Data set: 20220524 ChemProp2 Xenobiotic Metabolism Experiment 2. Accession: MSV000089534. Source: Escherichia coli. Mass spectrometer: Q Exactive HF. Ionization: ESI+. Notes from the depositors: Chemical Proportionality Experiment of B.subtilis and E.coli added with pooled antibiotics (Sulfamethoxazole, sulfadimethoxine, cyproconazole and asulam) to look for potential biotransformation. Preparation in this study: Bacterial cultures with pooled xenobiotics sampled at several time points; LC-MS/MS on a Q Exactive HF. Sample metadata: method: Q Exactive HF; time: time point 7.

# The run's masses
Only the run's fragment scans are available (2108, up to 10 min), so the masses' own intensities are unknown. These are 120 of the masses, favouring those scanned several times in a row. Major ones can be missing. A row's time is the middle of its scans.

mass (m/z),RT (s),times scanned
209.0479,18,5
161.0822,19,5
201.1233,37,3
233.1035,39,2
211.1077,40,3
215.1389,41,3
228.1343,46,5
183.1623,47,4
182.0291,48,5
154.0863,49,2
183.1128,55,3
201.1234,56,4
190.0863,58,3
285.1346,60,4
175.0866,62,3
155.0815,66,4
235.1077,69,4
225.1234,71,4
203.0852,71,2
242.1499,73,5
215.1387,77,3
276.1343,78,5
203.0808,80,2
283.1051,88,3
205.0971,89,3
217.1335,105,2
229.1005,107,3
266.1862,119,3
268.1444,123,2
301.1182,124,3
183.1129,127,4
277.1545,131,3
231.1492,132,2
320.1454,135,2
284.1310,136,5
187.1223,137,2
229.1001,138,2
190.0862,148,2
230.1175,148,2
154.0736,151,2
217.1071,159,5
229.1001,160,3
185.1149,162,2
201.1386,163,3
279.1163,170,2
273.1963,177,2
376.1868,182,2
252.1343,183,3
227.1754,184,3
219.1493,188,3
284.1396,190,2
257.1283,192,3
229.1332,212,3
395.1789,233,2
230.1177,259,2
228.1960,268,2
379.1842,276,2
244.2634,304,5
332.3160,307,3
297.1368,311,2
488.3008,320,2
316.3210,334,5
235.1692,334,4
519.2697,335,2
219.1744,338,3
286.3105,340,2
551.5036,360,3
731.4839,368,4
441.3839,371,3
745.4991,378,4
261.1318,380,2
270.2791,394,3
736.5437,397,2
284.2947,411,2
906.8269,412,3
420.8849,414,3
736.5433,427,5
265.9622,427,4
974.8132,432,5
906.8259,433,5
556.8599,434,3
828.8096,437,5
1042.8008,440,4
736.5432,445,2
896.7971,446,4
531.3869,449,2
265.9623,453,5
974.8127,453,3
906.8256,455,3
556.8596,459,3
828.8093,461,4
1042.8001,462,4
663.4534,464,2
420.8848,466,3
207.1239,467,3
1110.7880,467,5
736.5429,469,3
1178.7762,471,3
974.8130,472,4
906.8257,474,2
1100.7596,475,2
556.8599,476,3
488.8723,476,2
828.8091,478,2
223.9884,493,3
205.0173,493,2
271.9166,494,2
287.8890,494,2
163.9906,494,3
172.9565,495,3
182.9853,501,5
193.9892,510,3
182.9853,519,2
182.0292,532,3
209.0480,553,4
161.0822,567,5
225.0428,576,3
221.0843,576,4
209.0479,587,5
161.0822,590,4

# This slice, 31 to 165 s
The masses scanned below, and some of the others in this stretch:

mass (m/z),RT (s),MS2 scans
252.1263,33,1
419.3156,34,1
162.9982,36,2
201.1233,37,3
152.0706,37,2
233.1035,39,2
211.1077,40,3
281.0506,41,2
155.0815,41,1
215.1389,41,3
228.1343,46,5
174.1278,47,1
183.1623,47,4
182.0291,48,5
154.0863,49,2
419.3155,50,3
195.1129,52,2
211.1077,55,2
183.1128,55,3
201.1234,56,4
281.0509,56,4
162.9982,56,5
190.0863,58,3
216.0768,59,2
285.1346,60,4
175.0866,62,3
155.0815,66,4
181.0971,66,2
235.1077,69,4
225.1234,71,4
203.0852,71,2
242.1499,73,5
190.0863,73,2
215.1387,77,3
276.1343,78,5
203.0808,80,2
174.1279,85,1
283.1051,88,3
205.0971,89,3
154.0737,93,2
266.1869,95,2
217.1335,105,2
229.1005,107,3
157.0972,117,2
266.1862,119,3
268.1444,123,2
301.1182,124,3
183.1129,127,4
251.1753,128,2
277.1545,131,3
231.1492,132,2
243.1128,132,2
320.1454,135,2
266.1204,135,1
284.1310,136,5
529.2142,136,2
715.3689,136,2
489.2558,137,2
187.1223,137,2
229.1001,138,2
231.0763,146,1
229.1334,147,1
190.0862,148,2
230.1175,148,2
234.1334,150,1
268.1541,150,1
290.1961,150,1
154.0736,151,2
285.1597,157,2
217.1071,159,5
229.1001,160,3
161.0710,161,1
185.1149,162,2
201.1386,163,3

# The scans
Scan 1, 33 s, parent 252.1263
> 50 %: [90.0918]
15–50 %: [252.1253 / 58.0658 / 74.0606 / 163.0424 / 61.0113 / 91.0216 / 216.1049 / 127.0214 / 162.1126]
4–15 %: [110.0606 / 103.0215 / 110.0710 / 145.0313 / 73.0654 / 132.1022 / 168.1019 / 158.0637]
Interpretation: Tentative composition C10H22NO4S+. Estimated probability 0.57.
Peak assignments:
252.1253: C10H22NO4S+ (precursor)
216.1049: C10H18NO2S+ loss of 2 H2O
168.1019: C9H14NO2+
163.0424: C6H11O3S+ loss of C4H11NO
162.1126: C7H16NO3+ loss of C3H6OS
158.0637: C7H12NOS+
132.1022: C6H14NO2+
127.0214: C6H7OS+
110.0606: C6H8NO+
103.0215: C4H7OS+
91.0216: C3H7OS+
90.0918: C4H12NO+
74.0606: C3H8NO+
73.0654: C4H9O+
61.0113: C2H5S+
58.0658: C3H8N+

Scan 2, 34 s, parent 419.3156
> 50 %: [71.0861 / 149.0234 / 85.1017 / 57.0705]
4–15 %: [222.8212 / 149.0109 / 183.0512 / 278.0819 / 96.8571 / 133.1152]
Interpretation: Likely formula C26H42O4 ([M+H]+, ion C26H43O4+). Estimated probability 0.96. Class: Benzene and substituted derivatives.
Peak assignments:
149.0234: C8H5O3+
85.1017: C6H13+
71.0861: C5H11+
57.0705: C4H9+

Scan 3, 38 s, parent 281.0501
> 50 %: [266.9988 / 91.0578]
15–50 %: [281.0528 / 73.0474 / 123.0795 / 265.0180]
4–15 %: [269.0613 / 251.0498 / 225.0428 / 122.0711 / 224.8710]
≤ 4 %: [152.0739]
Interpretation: Likely siloxane background ion. Estimated probability 0.95.

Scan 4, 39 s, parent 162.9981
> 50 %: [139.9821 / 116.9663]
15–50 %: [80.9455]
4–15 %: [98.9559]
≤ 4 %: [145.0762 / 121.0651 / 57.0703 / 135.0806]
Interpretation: Likely inorganic or metal-containing ion. Estimated probability 0.80.

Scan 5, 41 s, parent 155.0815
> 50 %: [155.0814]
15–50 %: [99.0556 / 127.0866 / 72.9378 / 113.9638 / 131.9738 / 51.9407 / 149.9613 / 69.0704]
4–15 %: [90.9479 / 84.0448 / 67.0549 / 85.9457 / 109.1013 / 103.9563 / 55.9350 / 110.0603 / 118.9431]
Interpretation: Tentative composition C7H11N2O2+.

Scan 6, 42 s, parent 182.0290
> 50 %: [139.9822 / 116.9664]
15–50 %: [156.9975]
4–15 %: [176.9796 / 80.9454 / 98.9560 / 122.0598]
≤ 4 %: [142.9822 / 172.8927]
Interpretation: Likely inorganic or metal-containing ion. Estimated probability 0.80.

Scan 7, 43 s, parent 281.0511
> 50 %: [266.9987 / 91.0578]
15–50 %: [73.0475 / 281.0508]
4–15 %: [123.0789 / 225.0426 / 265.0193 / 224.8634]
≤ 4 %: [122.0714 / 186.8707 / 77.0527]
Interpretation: Likely siloxane background ion. Estimated probability 0.95.

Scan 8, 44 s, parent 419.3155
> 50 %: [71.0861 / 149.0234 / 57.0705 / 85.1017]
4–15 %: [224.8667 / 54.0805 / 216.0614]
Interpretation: Likely formula C26H42O4 ([M+H]+, ion C26H43O4+). Estimated probability 0.97. Class: Benzene and substituted derivatives.
Peak assignments:
149.0234: C8H5O3+
85.1017: C6H13+
71.0861: C5H11+
57.0705: C4H9+

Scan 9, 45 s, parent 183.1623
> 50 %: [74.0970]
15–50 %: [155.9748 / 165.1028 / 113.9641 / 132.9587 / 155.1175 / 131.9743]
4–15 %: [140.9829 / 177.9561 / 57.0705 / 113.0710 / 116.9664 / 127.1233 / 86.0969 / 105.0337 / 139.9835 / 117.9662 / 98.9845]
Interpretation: Low-mass fragments fit 127.1233 C7H15N2+, 86.0969 C5H12N+, 74.0970 C4H12N+.

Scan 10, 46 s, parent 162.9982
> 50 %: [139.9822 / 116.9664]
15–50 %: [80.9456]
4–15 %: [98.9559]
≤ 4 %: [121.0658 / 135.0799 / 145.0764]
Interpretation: Likely inorganic or metal-containing ion. Estimated probability 0.80.

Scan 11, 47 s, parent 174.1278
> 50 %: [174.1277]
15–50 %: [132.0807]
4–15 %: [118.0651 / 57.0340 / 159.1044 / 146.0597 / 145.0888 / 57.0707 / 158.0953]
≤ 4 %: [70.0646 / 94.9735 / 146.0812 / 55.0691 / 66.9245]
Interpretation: Likely 2,2,4-Trimethyl-1,2-dihydroquinoline, CC1=CC(C)(C)Nc2ccccc21 (C12H15N, [M+H]+). Estimated probability 0.76.
Candidates for C12H15N [M+H]+, with the chance of each:
2,2,4-Trimethyl-1,2-dihydroquinoline, CC1=CC(C)(C)Nc2ccccc21, p=0.76
something else, p=0.24
Peak assignments:
174.1277: C12H16N+ (precursor)
159.1044: C11H13N+•
145.0888: C10H11N+•
132.0807: C9H10N+ loss of C3H6
118.0651: C8H8N+ loss of C4H8
70.0646: C4H8N+
57.0707: C4H9+

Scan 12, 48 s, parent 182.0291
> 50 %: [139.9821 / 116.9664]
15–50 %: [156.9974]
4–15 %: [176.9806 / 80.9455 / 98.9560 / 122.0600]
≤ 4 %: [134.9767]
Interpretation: Likely inorganic or metal-containing ion. Estimated probability 0.80.

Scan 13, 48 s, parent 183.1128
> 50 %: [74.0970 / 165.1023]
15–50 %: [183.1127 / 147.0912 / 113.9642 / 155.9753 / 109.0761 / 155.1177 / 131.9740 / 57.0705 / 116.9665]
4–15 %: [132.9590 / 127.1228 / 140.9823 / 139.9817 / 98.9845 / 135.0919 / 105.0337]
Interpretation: Likely formula C9H14N2O2 ([M+H]+, ion C9H15N2O2+). Estimated probability 0.74.
Peak assignments:
183.1127: C9H15N2O2+ (precursor)
165.1023: C9H13N2O+ loss of H2O
155.1177: C8H15N2O+ loss of CO
147.0912: C9H11N2+ loss of 2 H2O
135.0919: C8H11N2+ loss of CH4O2
127.1228: C7H15N2+ loss of C2O2
109.0761: C6H9N2+ loss of C3H6O2
105.0337: C7H5O+
74.0970: C4H12N+
57.0705: C4H9+

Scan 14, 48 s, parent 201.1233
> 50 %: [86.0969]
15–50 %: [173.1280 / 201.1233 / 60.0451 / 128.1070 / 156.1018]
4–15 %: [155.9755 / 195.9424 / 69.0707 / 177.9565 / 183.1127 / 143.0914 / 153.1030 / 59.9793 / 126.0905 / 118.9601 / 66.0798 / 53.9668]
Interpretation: Likely formula C9H16N2O3 ([M+H]+, ion C9H17N2O3+). Estimated probability 0.86.
Peak assignments:
201.1233: C9H17N2O3+ (precursor)
183.1127: C9H15N2O2+ loss of H2O
173.1280: C8H17N2O2+ loss of CO
156.1018: C8H14NO2+ loss of CH3NO
153.1030: C8H13N2O+ loss of CH4O2
128.1070: C7H14NO+ loss of C2H3NO2
126.0905: C7H12NO+ loss of C2H5NO2
86.0969: C5H12N+
69.0707: C5H9+
60.0451: C2H6NO+

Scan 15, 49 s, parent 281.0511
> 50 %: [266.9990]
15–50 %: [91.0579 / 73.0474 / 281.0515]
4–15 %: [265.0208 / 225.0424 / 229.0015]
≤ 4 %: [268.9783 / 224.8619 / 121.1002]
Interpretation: Likely siloxane background ion. Estimated probability 0.95.

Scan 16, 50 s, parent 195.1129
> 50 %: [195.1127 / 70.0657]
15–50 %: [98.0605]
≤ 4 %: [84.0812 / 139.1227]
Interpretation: Likely formula C10H14N2O2 ([M+H]+, ion C10H15N2O2+). Estimated probability 0.90.
Candidates, with the chance of each:
O=C1C2CCCN2C(=O)C2CCCN12 as [M+H]+, p=0.43
CC1CC(N2C(=O)C(C)CC2O)NC1=O as [M+H-H2O]+ (in silico), p=0.04
something else, p=0.53
Peak assignments:
195.1127: C10H15N2O2+ (precursor)
98.0605: C5H8NO+ loss of C5H7NO
84.0812: C5H10N+
70.0657: C4H8N+

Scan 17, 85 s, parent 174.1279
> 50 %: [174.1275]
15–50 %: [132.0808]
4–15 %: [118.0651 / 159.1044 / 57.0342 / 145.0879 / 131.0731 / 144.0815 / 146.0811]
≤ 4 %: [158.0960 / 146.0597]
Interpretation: Likely 2,2,4-Trimethyl-1,2-dihydroquinoline, CC1=CC(C)(C)Nc2ccccc21 (C12H15N, [M+H]+). Estimated probability 0.77.
Candidates for C12H15N [M+H]+, with the chance of each:
2,2,4-Trimethyl-1,2-dihydroquinoline, CC1=CC(C)(C)Nc2ccccc21, p=0.77
something else, p=0.23
Peak assignments:
174.1275: C12H16N+ (precursor)
159.1044: C11H13N+•
158.0960: C11H12N+ loss of CH4
145.0879: C10H11N+•
144.0815: C10H10N+ loss of C2H6
132.0808: C9H10N+ loss of C3H6
131.0731: C9H9N+•
118.0651: C8H8N+ loss of C4H8

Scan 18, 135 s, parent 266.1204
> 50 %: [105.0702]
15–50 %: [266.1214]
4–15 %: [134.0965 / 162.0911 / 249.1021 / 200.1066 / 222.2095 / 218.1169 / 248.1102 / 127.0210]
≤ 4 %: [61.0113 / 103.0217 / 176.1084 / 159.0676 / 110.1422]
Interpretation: Tentative composition C14H20NO2S+. Estimated probability 0.51.
Peak assignments:
266.1214: C14H20NO2S+ (precursor)
248.1102: C14H18NOS+ loss of H2O
218.1169: C13H16NO2+ loss of CH4S
200.1066: C13H14NO+
162.0911: C10H12NO+
134.0965: C9H12N+
127.0210: C6H7OS+
105.0702: C8H9+

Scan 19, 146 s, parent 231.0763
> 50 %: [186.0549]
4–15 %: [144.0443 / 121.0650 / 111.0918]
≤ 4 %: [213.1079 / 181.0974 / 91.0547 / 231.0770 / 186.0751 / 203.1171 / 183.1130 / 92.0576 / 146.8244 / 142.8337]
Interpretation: Likely formula C12H10N2O3 ([M+H]+, ion C12H11N2O3+). Estimated probability 0.77. Class: Indoles and derivatives.
Peak assignments:
231.0770: C12H11N2O3+ (precursor)
186.0549: C11H8NO2+ loss of CH3NO
144.0443: C9H6NO+ loss of C3H5NO2
121.0650: C8H9O+

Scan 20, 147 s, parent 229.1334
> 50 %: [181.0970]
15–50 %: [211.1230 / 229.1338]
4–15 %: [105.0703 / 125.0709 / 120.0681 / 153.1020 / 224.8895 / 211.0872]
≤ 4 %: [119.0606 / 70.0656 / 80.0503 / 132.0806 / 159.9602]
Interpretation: Likely formula C14H16N2O ([M+H]+, ion C14H17N2O+). Some main peaks are unassigned, so the spectrum may be mixed.

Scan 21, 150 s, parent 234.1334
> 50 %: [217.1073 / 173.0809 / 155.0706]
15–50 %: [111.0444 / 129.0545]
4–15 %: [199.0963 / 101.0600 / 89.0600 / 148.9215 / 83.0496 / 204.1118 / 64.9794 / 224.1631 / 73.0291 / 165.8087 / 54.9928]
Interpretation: The ion is C10H20NO5+. Estimated probability 1.00.
Peak assignments:
217.1073: C10H17O5+ loss of NH3
199.0963: C10H15O4+ loss of H2O + NH3
173.0809: C8H13O4+ loss of C2H7NO
155.0706: C8H11O3+
129.0545: C6H9O3+
111.0444: C6H7O2+
101.0600: C5H9O2+
89.0600: C4H9O2+
83.0496: C5H7O+
73.0291: C3H5O2+

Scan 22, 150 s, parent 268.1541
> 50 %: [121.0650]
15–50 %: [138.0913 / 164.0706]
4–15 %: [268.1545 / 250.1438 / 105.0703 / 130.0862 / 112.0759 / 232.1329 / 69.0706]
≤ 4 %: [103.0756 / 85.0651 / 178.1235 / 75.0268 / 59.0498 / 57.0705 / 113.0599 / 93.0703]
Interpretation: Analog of 3-hydroxypentanoyl tyramine (CCC(O)CC(=O)NCCc1ccc(O)cc1); mass difference +30.0106, +CH2O. Formula C14H21NO4, [M+H]+. The formula is firmer than the structure.
Peak assignments:
268.1545: C14H22NO4+ (precursor)
250.1438: C14H20NO3+ loss of H2O
164.0706: C9H10NO2+
138.0913: C8H12NO+
130.0862: C6H12NO2+
121.0650: C8H9O+
113.0599: C6H9O2+
93.0703: C7H9+
85.0651: C5H9O+

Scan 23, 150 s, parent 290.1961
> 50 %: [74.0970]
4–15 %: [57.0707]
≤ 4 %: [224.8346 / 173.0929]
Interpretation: The ion is C14H28NO5+. Estimated probability 0.91.
Peak assignments:
74.0970: C4H12N+
57.0707: C4H9+

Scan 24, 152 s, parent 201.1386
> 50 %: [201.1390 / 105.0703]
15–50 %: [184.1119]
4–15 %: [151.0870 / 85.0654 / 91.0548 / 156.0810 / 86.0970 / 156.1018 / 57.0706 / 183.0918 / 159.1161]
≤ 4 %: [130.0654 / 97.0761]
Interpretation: The ion is C13H17N2+. Estimated probability 0.98.
Peak assignments:
201.1390: C13H17N2+ (precursor)
184.1119: C13H14N+ loss of NH3
159.1161: C12H15+ loss of CH2N2
156.0810: C11H10N+ loss of C2H7N
130.0654: C9H8N+ loss of C4H9N
105.0703: C8H9+ loss of C5H8N2
97.0761: C5H9N2+
91.0548: C7H7+
86.0970: C5H12N+
57.0706: C4H9+

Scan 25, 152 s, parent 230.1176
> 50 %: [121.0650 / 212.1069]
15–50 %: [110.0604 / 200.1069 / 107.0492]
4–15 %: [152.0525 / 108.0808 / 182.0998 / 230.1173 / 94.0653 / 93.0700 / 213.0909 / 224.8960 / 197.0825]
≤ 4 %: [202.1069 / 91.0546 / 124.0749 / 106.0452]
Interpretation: The ion is C14H16NO2+. Estimated probability 0.99.
Peak assignments:
230.1173: C14H16NO2+ (precursor)
213.0909: C14H13O2+ loss of NH3
212.1069: C14H14NO+ loss of H2O
200.1069: C13H14NO+ loss of CH2O
121.0650: C8H9O+
110.0604: C6H8NO+
108.0808: C7H10N+
107.0492: C7H7O+
94.0653: C6H8N+
93.0700: C7H9+

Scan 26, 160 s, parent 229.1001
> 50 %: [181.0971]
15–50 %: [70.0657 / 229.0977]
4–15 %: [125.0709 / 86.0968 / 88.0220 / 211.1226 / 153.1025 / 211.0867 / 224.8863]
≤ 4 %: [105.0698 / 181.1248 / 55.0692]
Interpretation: Likely formula C10H16N2O2S ([M+H]+, ion C10H17N2O2S+). Estimated probability 0.96. Class: Carboxylic acids and derivatives.
Candidates for C10H16N2O2S [M+H]+, with the chance of each:
cyclo(methionylpropyl), CSCCC1NC(=O)C2CCCN2C1=O, p=0.45
something else, p=0.55
Peak assignments:
181.0971: C9H13N2O2+ loss of CH4S
153.1025: C8H13N2O+ loss of C2H4OS
125.0709: C6H9N2O+
88.0220: C3H6NS+
86.0968: C5H12N+
70.0657: C4H8N+

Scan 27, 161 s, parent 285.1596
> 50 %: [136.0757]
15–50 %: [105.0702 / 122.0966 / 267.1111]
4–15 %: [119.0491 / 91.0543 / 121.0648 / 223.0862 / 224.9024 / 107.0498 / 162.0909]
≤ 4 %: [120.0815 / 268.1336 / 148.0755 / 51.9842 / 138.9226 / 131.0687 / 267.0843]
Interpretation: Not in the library, but it fragments like Tyr-Phe (NC(Cc1ccc(O)cc1)C(=O)NC(Cc1ccccc1)C(=O)O) offset by -43.9898 = -CO2. So [M+H]+ of C17H20N2O2. The link is tentative.
Peak assignments:
268.1336: C17H18NO2+ loss of NH3
162.0909: C10H12NO+
136.0757: C8H10NO+
122.0966: C8H12N+
121.0648: C8H9O+
120.0815: C8H10N+
119.0491: C8H7O+
107.0498: C7H7O+
91.0543: C7H7+

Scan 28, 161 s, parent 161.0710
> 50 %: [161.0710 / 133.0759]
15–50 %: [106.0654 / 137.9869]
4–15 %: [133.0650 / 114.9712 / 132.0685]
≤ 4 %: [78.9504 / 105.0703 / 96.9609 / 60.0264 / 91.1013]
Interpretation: Likely formula C9H8N2O ([M+H]+, ion C9H9N2O+). Estimated probability 0.95.
Candidates for C9H8N2O [M+H]+, with the chance of each:
N-(1H-indol-3-yl)formamide, O=CNc1c[nH]c2ccccc12, p=0.19
4-(1,3-oxazol-5-yl)aniline, Nc1ccc(-c2cnco2)cc1, p=0.04
something else, p=0.77
Peak assignments:
161.0710: C9H9N2O+ (precursor)
133.0759: C8H9N2+ loss of CO
132.0685: C8H8N2+•
106.0654: C7H8N+ loss of C2HNO

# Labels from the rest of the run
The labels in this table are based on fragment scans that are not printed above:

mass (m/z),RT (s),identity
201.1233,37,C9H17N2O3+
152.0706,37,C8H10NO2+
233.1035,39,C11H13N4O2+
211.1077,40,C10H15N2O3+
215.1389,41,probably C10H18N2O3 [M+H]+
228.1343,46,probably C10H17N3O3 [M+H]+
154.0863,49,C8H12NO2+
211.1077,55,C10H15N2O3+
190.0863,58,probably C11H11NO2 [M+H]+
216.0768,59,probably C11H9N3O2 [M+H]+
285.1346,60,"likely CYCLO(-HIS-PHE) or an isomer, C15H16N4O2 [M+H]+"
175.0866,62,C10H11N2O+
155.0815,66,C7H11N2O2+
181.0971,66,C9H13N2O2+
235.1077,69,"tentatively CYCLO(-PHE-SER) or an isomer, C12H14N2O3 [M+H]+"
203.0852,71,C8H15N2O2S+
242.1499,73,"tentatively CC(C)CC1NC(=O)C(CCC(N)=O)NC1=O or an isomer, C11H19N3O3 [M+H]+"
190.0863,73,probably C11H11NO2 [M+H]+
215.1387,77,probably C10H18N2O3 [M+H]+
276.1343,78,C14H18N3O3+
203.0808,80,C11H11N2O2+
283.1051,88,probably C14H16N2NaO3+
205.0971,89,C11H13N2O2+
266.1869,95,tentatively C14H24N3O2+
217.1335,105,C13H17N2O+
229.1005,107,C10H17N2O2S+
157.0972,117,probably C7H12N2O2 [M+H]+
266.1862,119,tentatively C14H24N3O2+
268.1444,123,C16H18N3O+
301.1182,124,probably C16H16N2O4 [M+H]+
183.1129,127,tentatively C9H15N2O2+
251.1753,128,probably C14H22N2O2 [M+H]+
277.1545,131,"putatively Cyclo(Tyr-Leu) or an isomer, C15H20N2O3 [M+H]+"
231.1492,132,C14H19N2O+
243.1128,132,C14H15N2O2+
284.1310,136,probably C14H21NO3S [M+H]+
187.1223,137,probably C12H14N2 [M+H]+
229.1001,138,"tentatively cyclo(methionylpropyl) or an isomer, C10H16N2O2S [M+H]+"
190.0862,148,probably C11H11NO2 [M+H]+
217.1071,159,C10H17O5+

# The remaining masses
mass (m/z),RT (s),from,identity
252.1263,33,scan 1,tentatively C10H22NO4S+
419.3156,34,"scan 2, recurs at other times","probably C26H42O4 [M+H]+ (perhaps background, or a peak's tail)"
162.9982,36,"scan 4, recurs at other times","probably an inorganic or metal-containing ion (perhaps background, or a peak's tail)"
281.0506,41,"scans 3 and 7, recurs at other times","probably a siloxane background ion (perhaps background, or a peak's tail)"
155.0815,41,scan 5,tentatively C7H11N2O2+
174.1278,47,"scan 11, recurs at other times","likely 2,2,4-Trimethyl-1,2-dihydroquinoline, C12H15N [M+H]+, usually a lab contaminant (perhaps background, or a peak's tail)"
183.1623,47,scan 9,unknown
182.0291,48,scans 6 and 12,probably an inorganic or metal-containing ion
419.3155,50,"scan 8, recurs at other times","probably C26H42O4 [M+H]+ (perhaps background, or a peak's tail)"
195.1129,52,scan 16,probably C10H14N2O2 [M+H]+
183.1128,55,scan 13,probably C9H14N2O2 [M+H]+
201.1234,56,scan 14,probably C9H16N2O3 [M+H]+
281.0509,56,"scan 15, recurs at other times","probably a siloxane background ion (perhaps background, or a peak's tail)"
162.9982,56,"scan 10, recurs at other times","probably an inorganic or metal-containing ion (perhaps background, or a peak's tail)"
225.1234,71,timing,probably [M+H-NH3]+ of the molecule that gives 242.1499 (tentatively CC(C)CC1NC(=O)C(CCC(N)=O)NC1=O or an isomer)
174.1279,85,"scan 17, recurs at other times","likely 2,2,4-Trimethyl-1,2-dihydroquinoline, C12H15N [M+H]+, usually a lab contaminant (perhaps background, or a peak's tail)"
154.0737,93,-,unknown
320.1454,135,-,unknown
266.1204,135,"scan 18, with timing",probably [M+H-H2O]+ of the molecule that gives 284.1310 (C14H21NO3S)
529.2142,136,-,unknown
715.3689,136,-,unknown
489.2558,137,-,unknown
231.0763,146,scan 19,probably C12H10N2O3 [M+H]+
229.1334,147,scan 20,probably C14H16N2O [M+H]+ (the spectrum may be mixed)
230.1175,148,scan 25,C14H16NO2+
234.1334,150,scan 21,C10H20NO5+
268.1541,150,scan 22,probably C14H21NO4 [M+H]+
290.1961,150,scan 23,C14H28NO5+
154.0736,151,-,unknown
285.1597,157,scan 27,probably C17H20N2O2 [M+H]+
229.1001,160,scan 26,probably C10H16N2O2S [M+H]+
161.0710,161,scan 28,probably C9H8N2O [M+H]+
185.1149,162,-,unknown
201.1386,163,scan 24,C13H17N2+

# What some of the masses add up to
- At 73 s, 2 masses probably come from one molecule, tentatively CC(C)CC1NC(=O)C(CCC(N)=O)NC1=O or an isomer (C11H19N3O3): 242.1499 [M+H]+ and 225.1234 [M+H-NH3]+.
- At 136 s, 2 masses probably come from one molecule, C14H21NO3S: 284.1310 [M+H]+ and 266.1204 [M+H-H2O]+.